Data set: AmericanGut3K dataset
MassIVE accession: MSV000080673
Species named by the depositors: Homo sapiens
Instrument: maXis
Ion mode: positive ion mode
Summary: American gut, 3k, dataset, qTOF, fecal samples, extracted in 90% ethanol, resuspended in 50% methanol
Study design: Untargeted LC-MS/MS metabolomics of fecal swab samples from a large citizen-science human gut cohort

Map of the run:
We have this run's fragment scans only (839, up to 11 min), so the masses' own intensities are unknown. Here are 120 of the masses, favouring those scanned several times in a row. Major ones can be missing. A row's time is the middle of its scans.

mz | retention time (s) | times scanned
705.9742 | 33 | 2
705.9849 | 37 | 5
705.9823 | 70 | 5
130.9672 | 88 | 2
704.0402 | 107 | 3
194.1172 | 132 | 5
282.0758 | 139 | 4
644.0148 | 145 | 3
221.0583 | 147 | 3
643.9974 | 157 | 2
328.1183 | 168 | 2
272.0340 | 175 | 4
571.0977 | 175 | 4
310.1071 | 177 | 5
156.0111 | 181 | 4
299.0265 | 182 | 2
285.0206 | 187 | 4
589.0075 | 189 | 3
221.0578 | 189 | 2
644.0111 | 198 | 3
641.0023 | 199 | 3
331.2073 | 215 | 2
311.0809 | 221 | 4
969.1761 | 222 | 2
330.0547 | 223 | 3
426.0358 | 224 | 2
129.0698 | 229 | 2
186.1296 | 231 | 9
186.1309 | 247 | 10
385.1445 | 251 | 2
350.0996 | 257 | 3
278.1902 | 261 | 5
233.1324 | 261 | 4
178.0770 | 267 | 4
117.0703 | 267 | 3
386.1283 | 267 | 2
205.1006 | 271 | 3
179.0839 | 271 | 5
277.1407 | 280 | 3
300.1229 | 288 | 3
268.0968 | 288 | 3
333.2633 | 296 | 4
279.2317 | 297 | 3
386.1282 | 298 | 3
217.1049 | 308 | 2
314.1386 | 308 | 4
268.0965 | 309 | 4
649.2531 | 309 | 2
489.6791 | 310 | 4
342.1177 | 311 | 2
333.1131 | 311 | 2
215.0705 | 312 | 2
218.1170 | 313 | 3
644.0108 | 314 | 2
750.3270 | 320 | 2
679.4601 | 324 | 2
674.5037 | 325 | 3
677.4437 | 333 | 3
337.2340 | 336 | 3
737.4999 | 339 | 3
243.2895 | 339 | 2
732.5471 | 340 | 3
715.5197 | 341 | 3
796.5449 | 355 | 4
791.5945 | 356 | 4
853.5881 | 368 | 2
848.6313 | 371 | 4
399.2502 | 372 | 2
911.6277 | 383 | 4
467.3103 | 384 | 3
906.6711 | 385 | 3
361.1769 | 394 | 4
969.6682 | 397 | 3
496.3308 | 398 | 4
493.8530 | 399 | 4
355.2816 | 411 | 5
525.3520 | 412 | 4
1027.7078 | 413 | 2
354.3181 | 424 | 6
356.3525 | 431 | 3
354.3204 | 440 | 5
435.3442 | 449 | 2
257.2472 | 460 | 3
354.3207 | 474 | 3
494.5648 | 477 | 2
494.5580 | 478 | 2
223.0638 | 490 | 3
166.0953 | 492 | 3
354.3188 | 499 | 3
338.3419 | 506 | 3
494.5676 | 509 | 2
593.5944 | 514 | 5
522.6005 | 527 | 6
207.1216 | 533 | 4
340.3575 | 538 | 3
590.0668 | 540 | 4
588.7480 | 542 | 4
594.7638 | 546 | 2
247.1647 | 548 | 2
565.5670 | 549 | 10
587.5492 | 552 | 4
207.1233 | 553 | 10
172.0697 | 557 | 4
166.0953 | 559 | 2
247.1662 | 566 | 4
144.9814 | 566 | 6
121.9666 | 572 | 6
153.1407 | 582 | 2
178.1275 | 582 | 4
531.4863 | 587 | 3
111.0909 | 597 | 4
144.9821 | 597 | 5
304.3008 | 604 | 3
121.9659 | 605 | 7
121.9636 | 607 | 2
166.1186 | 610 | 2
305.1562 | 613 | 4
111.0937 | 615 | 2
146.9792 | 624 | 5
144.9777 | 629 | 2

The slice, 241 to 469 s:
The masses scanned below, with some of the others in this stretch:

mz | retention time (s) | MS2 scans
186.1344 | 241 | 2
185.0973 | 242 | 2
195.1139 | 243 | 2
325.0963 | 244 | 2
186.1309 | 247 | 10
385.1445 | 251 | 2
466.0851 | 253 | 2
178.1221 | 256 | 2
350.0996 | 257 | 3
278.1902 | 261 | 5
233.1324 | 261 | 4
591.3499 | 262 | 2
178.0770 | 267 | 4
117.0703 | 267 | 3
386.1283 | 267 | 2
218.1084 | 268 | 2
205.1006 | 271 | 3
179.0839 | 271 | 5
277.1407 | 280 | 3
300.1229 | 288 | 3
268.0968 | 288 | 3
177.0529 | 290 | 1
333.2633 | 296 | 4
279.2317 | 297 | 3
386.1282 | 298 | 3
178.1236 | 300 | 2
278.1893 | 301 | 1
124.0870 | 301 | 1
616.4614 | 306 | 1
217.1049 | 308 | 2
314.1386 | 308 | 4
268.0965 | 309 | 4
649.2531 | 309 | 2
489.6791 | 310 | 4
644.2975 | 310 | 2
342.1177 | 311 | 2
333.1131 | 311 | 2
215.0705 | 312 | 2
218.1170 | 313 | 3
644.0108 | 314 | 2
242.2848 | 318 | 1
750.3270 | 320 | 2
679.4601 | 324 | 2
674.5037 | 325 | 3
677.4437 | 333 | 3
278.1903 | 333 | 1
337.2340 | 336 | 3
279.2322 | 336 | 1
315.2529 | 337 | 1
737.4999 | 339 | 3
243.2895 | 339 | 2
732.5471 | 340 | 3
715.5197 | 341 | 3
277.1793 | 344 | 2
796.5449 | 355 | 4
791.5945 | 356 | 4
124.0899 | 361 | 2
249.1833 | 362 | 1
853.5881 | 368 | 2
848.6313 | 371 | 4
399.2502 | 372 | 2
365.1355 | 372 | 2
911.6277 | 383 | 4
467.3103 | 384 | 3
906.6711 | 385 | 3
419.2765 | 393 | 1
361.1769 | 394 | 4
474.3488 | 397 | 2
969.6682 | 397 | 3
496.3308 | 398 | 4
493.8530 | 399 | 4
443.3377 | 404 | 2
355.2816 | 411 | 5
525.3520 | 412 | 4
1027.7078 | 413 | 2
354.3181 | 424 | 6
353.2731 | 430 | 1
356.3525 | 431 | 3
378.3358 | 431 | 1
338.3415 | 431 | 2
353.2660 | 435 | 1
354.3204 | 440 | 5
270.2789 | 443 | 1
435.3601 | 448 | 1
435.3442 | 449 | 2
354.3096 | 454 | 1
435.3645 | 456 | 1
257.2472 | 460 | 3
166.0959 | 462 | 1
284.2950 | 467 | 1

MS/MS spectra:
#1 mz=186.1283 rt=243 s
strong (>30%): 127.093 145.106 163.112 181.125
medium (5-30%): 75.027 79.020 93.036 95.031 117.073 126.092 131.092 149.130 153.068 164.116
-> Unknown.

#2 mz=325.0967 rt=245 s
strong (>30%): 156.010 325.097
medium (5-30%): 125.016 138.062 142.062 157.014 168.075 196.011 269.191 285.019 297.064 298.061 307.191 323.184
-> Ion C13H17N4O4S+, likely [M+H]+ of C13H16N4O4S; structure open.

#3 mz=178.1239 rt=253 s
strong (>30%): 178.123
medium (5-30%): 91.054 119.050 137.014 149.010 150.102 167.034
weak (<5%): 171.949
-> Ion formula probably C11H16NO+. This scan alone may not settle the call. (p = 0.81).
Peak formulas, by exact mass: 91.054 C7H7+; 119.050 C8H7O+; 178.123 C11H16NO+ (precursor)

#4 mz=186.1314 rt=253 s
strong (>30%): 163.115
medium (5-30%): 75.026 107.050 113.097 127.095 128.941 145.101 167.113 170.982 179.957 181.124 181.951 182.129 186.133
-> No confident match or formula.

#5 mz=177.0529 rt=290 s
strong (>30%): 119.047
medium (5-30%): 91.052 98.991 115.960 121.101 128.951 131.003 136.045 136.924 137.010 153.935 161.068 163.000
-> Precursor loses C3H2O3 to 91.052.

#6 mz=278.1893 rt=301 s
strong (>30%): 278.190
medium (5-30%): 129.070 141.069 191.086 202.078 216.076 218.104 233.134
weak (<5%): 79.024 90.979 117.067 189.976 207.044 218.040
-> Ion formula C20H24N+; adduct and structure open.

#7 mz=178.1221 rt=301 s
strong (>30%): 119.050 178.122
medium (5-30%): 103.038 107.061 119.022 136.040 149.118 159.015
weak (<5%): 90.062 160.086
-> Ion formula probably C11H16NO+.

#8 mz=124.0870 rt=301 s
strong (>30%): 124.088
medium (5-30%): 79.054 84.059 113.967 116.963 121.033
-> Ion C6H10N3+, likely [M+H]+ of C6H9N3; structure open.

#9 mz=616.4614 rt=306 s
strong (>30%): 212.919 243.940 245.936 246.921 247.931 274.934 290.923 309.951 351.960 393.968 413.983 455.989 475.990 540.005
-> Ion formula probably C30H66NO11+. This scan alone may not settle the call. Some main peaks are unassigned, so the spectrum may be mixed.

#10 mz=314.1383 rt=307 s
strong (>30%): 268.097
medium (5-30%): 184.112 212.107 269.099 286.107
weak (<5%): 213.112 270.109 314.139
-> Likely Coumarin 314, CCOC(=O)c1cc2cc3c4c(c2oc1=O)CCCN4CCC3 (C18H19NO4, [M+H]+). (p = 0.90).
Peak formulas, by exact mass: 184.112 C13H14N+; 212.107 C14H14NO+; 268.097 C16H14NO3+; 286.107 C16H16NO4+; 314.139 C18H20NO4+ (precursor)
Structure candidates for C18H19NO4 [M+H]+, most likely first: Coumarin 314, CCOC(=O)c1cc2cc3c4c(c2oc1=O)CCCN4CCC3, p=0.90; other, p=0.10

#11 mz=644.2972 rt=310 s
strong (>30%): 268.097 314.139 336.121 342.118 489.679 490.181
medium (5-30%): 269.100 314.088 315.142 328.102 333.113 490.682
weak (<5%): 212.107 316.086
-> Comes out with scan 10, and together they fit one molecule, C18H19NO4, as [M+H]+ there and [2M+NH4]+ here. Likely Coumarin 314, CCOC(=O)c1cc2cc3c4c(c2oc1=O)CCCN4CCC3 (C18H19NO4, [2M+NH4]+). (p = 0.82). Class: Coumarins and derivatives. Another ion of the same compound would help confirm this.
Peak formulas, by exact mass: 212.107 C14H14NO+; 268.097 C16H14NO3+; 314.088 C13H16NO8+; 314.139 C18H20NO4+; 328.102 C14H18NO8+; 333.113 C21H17O4+; 336.121 C20H18NO4+; 342.118 C15H20NO8+

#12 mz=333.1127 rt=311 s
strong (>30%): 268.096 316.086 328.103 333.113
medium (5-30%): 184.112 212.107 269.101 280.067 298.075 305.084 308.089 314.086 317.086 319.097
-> Reads as metal adduct ion. (p = 0.62)

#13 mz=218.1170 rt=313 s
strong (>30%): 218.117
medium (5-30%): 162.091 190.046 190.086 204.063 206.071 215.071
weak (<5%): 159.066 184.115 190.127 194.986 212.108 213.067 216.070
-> Ion C13H16NO2+, likely [M+H]+ of C13H15NO2; structure open.

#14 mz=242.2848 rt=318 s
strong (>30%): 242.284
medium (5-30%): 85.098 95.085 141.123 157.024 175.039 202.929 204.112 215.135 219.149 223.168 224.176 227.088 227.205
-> Ion formula C16H36N+; adduct and structure open. This scan alone may not settle the call.

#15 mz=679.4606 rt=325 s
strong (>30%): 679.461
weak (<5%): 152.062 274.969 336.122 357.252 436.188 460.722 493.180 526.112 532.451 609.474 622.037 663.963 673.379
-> Ion formula probably C33H68NaO12+. Another ion of the same compound would help confirm this.

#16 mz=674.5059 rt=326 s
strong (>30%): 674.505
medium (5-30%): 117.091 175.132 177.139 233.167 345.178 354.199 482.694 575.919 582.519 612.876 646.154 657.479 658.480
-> Ion formula probably C33H72NO12+. This scan alone may not settle the call.

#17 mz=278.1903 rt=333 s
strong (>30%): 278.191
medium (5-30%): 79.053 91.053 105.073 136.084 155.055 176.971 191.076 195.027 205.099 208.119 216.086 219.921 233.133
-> Ion formula C20H24N+; adduct and structure open.

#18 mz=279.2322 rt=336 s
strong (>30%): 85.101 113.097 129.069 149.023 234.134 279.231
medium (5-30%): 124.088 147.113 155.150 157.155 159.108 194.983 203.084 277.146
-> Ion C18H31O2+, likely [M+H]+ of C18H30O2; structure open.

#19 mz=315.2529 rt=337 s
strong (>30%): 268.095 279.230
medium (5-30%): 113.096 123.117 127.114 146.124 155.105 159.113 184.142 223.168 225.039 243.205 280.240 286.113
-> Ion C18H35O4+, likely [M+H]+ of C18H34O4; structure open. Some main peaks are unassigned, so the spectrum may be mixed.

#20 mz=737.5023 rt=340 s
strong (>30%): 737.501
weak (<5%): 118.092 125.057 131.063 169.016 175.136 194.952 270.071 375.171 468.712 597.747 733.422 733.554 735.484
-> Ion formula C36H74NaO13+; adduct and structure open. Another ion of the same compound would help confirm this.

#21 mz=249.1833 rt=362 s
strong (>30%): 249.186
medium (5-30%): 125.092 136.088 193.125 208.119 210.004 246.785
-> Ion formula probably C16H25O2+. This scan alone may not settle the call.

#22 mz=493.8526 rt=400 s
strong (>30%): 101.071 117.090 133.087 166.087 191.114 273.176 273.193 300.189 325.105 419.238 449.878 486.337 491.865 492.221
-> Low-mass fragments fit 166.087 C9H12NO2+, 101.071 C4H9N2O+.

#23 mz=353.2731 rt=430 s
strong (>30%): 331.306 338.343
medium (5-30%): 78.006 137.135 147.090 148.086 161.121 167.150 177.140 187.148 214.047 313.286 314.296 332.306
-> Low-mass fragments fit 148.086 C8H10N3+.

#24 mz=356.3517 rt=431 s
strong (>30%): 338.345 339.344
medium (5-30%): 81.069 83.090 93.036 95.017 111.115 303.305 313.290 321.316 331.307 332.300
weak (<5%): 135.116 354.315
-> Ion formula C22H46NO2+; adduct and structure open.

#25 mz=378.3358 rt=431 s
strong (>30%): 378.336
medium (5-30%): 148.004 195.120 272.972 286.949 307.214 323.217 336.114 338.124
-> Ion formula probably C24H44NO2+. This scan alone may not settle the call.

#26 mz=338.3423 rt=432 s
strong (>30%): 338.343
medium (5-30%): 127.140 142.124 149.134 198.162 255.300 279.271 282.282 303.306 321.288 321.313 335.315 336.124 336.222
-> Ion formula probably C22H44NO+.

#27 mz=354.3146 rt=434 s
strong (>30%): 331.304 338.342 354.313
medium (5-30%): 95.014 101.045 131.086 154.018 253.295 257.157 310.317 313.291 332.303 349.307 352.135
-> Not annotated.

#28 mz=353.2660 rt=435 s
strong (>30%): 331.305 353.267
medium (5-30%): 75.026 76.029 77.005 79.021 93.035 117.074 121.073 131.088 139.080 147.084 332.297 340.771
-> Ion formula C19H38NaO4+; adduct and structure open. Another ion of the same compound would help confirm this. Some main peaks are unassigned, so the spectrum may be mixed.

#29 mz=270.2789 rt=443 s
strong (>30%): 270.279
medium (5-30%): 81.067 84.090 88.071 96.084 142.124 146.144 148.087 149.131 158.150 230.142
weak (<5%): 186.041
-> Ion formula probably C17H36NO+.

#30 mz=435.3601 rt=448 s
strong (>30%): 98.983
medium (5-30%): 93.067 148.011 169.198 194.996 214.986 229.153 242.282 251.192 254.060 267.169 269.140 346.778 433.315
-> [M+H]+ of C24H51O4P; a weak lead is Tris(2-ethylhexyl)phosphate, CCCCC(CC)COP(=O)(OCC(CC)CCCC)OCC(CC)CCCC or something close to it. (p = 0.60). Class: Organic phosphoric acids and derivatives.
Peak formulas, by exact mass: 98.983 H4O4P+
Structure candidates for C24H51O4P [M+H]+, most likely first: Tris(2-ethylhexyl)phosphate, CCCCC(CC)COP(=O)(OCC(CC)CCCC)OCC(CC)CCCC, p=0.39; didodecyl hydrogen phosphate, CCCCCCCCCCCCOP(=O)(O)OCCCCCCCCCCCC, p=0.06; trioctyl phosphate, CCCCCCCCOP(=O)(OCCCCCCCC)OCCCCCCCC, p=0.04; other, p=0.51

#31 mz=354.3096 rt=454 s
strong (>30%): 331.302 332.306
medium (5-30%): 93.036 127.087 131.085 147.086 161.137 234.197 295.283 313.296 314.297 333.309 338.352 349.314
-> Low-mass fragments fit 131.085 C10H11+, 127.087 C6H11N2O+.

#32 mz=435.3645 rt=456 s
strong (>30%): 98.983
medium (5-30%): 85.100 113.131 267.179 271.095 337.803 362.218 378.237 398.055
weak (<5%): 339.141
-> Low-mass fragments fit 113.131 C8H17+, 85.100 C6H13+.

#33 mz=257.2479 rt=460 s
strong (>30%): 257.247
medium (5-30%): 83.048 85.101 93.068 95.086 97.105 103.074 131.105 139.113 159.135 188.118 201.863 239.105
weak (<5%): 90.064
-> Ion formula C16H33O2+; adduct and structure open. This scan alone may not settle the call.

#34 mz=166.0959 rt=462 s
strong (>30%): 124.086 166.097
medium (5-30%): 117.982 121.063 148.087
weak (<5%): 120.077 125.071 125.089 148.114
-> Ion C8H12N3O+, likely [M+H]+ of C8H11N3O; structure open. (p = 0.87).
Peak formulas, by exact mass: 124.086 C6H10N3+; 125.071 C6H9N2O+; 148.087 C8H10N3+; 166.097 C8H12N3O+ (precursor)
Structure candidates for C8H11N3O [M+H]+, most likely first: CC(=O)Nc1ccc(C)c(N)n1 (in silico), p=0.08; CC(=O)Nc1cc(C)cc(N)n1 (in silico), p=0.04; CC(=O)Nc1nc(N)ccc1C (in silico), p=0.03; other, p=0.85

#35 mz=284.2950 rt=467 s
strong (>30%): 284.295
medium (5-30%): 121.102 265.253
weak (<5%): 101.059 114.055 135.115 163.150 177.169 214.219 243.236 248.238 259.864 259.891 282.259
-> Ion formula probably C18H38NO+.

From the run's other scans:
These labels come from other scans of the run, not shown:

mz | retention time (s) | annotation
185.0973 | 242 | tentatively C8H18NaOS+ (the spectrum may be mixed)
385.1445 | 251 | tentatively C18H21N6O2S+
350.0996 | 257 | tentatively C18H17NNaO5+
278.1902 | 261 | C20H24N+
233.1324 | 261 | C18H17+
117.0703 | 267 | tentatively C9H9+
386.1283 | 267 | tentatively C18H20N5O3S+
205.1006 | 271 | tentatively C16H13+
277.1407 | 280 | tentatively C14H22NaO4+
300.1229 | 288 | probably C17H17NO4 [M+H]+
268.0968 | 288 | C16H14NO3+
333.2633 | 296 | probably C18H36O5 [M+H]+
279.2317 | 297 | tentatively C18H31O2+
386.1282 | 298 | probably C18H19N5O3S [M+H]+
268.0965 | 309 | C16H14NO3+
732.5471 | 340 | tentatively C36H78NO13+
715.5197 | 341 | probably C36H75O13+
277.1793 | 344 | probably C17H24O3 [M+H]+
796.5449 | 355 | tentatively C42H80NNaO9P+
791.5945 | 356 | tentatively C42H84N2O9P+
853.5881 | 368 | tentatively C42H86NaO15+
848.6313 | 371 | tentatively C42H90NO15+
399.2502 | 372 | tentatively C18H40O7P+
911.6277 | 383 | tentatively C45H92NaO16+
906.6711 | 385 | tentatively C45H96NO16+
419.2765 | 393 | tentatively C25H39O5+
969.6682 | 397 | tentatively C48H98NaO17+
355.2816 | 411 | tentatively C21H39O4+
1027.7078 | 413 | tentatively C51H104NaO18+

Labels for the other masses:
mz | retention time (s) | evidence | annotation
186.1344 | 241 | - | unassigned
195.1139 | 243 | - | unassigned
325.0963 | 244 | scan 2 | probably C13H16N4O4S [M+H]+
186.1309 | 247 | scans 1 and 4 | unassigned
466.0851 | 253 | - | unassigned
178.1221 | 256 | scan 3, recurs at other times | tentatively C11H16NO+ (perhaps background, or a peak's tail)
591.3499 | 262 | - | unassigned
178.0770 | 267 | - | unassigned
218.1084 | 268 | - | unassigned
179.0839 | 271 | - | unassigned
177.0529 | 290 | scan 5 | unassigned
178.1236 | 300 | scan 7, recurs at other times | tentatively C11H16NO+ (perhaps background, or a peak's tail)
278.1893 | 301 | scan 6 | probably C20H24N+
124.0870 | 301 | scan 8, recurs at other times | probably C6H9N3 [M+H]+ (perhaps background, or a peak's tail)
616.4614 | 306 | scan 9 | tentatively C30H66NO11+ (the spectrum may be mixed)
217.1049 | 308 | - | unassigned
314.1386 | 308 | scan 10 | likely Coumarin 314, C18H19NO4 [M+H]+, usually a lab contaminant
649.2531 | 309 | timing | probably [2M+Na]+ of the molecule that gives 314.1386 (likely Coumarin 314), usually a lab contaminant
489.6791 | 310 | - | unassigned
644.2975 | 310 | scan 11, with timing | probably [2M+NH4]+ of the molecule that gives 314.1386 (likely Coumarin 314), usually a lab contaminant
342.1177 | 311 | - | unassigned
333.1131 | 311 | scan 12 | probably a metal adduct ion
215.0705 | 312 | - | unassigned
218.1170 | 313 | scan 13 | probably C13H15NO2 [M+H]+
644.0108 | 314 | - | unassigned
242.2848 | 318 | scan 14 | probably C16H36N+
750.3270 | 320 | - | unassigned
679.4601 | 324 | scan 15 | tentatively C33H68NaO12+
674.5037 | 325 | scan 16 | tentatively C33H72NO12+
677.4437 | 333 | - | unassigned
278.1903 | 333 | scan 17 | probably C20H24N+
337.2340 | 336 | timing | probably [M+Na]+ of the molecule that gives 315.2529 (C18H34O4)
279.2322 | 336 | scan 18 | probably C18H30O2 [M+H]+
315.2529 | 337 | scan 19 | probably C18H34O4 [M+H]+ (the spectrum may be mixed)
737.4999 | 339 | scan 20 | probably C36H74NaO13+
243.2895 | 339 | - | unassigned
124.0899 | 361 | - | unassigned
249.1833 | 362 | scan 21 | tentatively C16H25O2+
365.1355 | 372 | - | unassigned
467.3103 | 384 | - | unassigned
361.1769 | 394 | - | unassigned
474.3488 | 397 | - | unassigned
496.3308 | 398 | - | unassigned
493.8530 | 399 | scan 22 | unassigned
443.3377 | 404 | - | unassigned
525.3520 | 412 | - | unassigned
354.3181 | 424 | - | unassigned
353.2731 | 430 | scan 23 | unassigned
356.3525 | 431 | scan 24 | probably C22H46NO2+
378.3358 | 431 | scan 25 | tentatively C24H44NO2+
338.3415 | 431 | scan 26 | tentatively C22H44NO+
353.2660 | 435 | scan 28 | probably C19H38NaO4+ (the spectrum may be mixed)
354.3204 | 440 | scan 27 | unassigned
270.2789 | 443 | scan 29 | tentatively C17H36NO+
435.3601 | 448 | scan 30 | tentatively Tris(2-ethylhexyl)phosphate or an isomer, C24H51O4P [M+H]+, usually a lab contaminant
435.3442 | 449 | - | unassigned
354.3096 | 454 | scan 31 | unassigned
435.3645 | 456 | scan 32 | unassigned
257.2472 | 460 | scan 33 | probably C16H33O2+
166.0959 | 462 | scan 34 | probably C8H11N3O [M+H]+
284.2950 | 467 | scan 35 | tentatively C18H38NO+

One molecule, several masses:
- At 308 s, 3 masses probably come from one molecule, likely Coumarin 314 (C18H19NO4), usually a lab contaminant: 314.1386 [M+H]+, 649.2531 [2M+Na]+ and 644.2975 [2M+NH4]+.
- At 337 s, 2 masses probably come from one molecule, C18H34O4: 315.2529 [M+H]+ and 337.2340 [M+Na]+.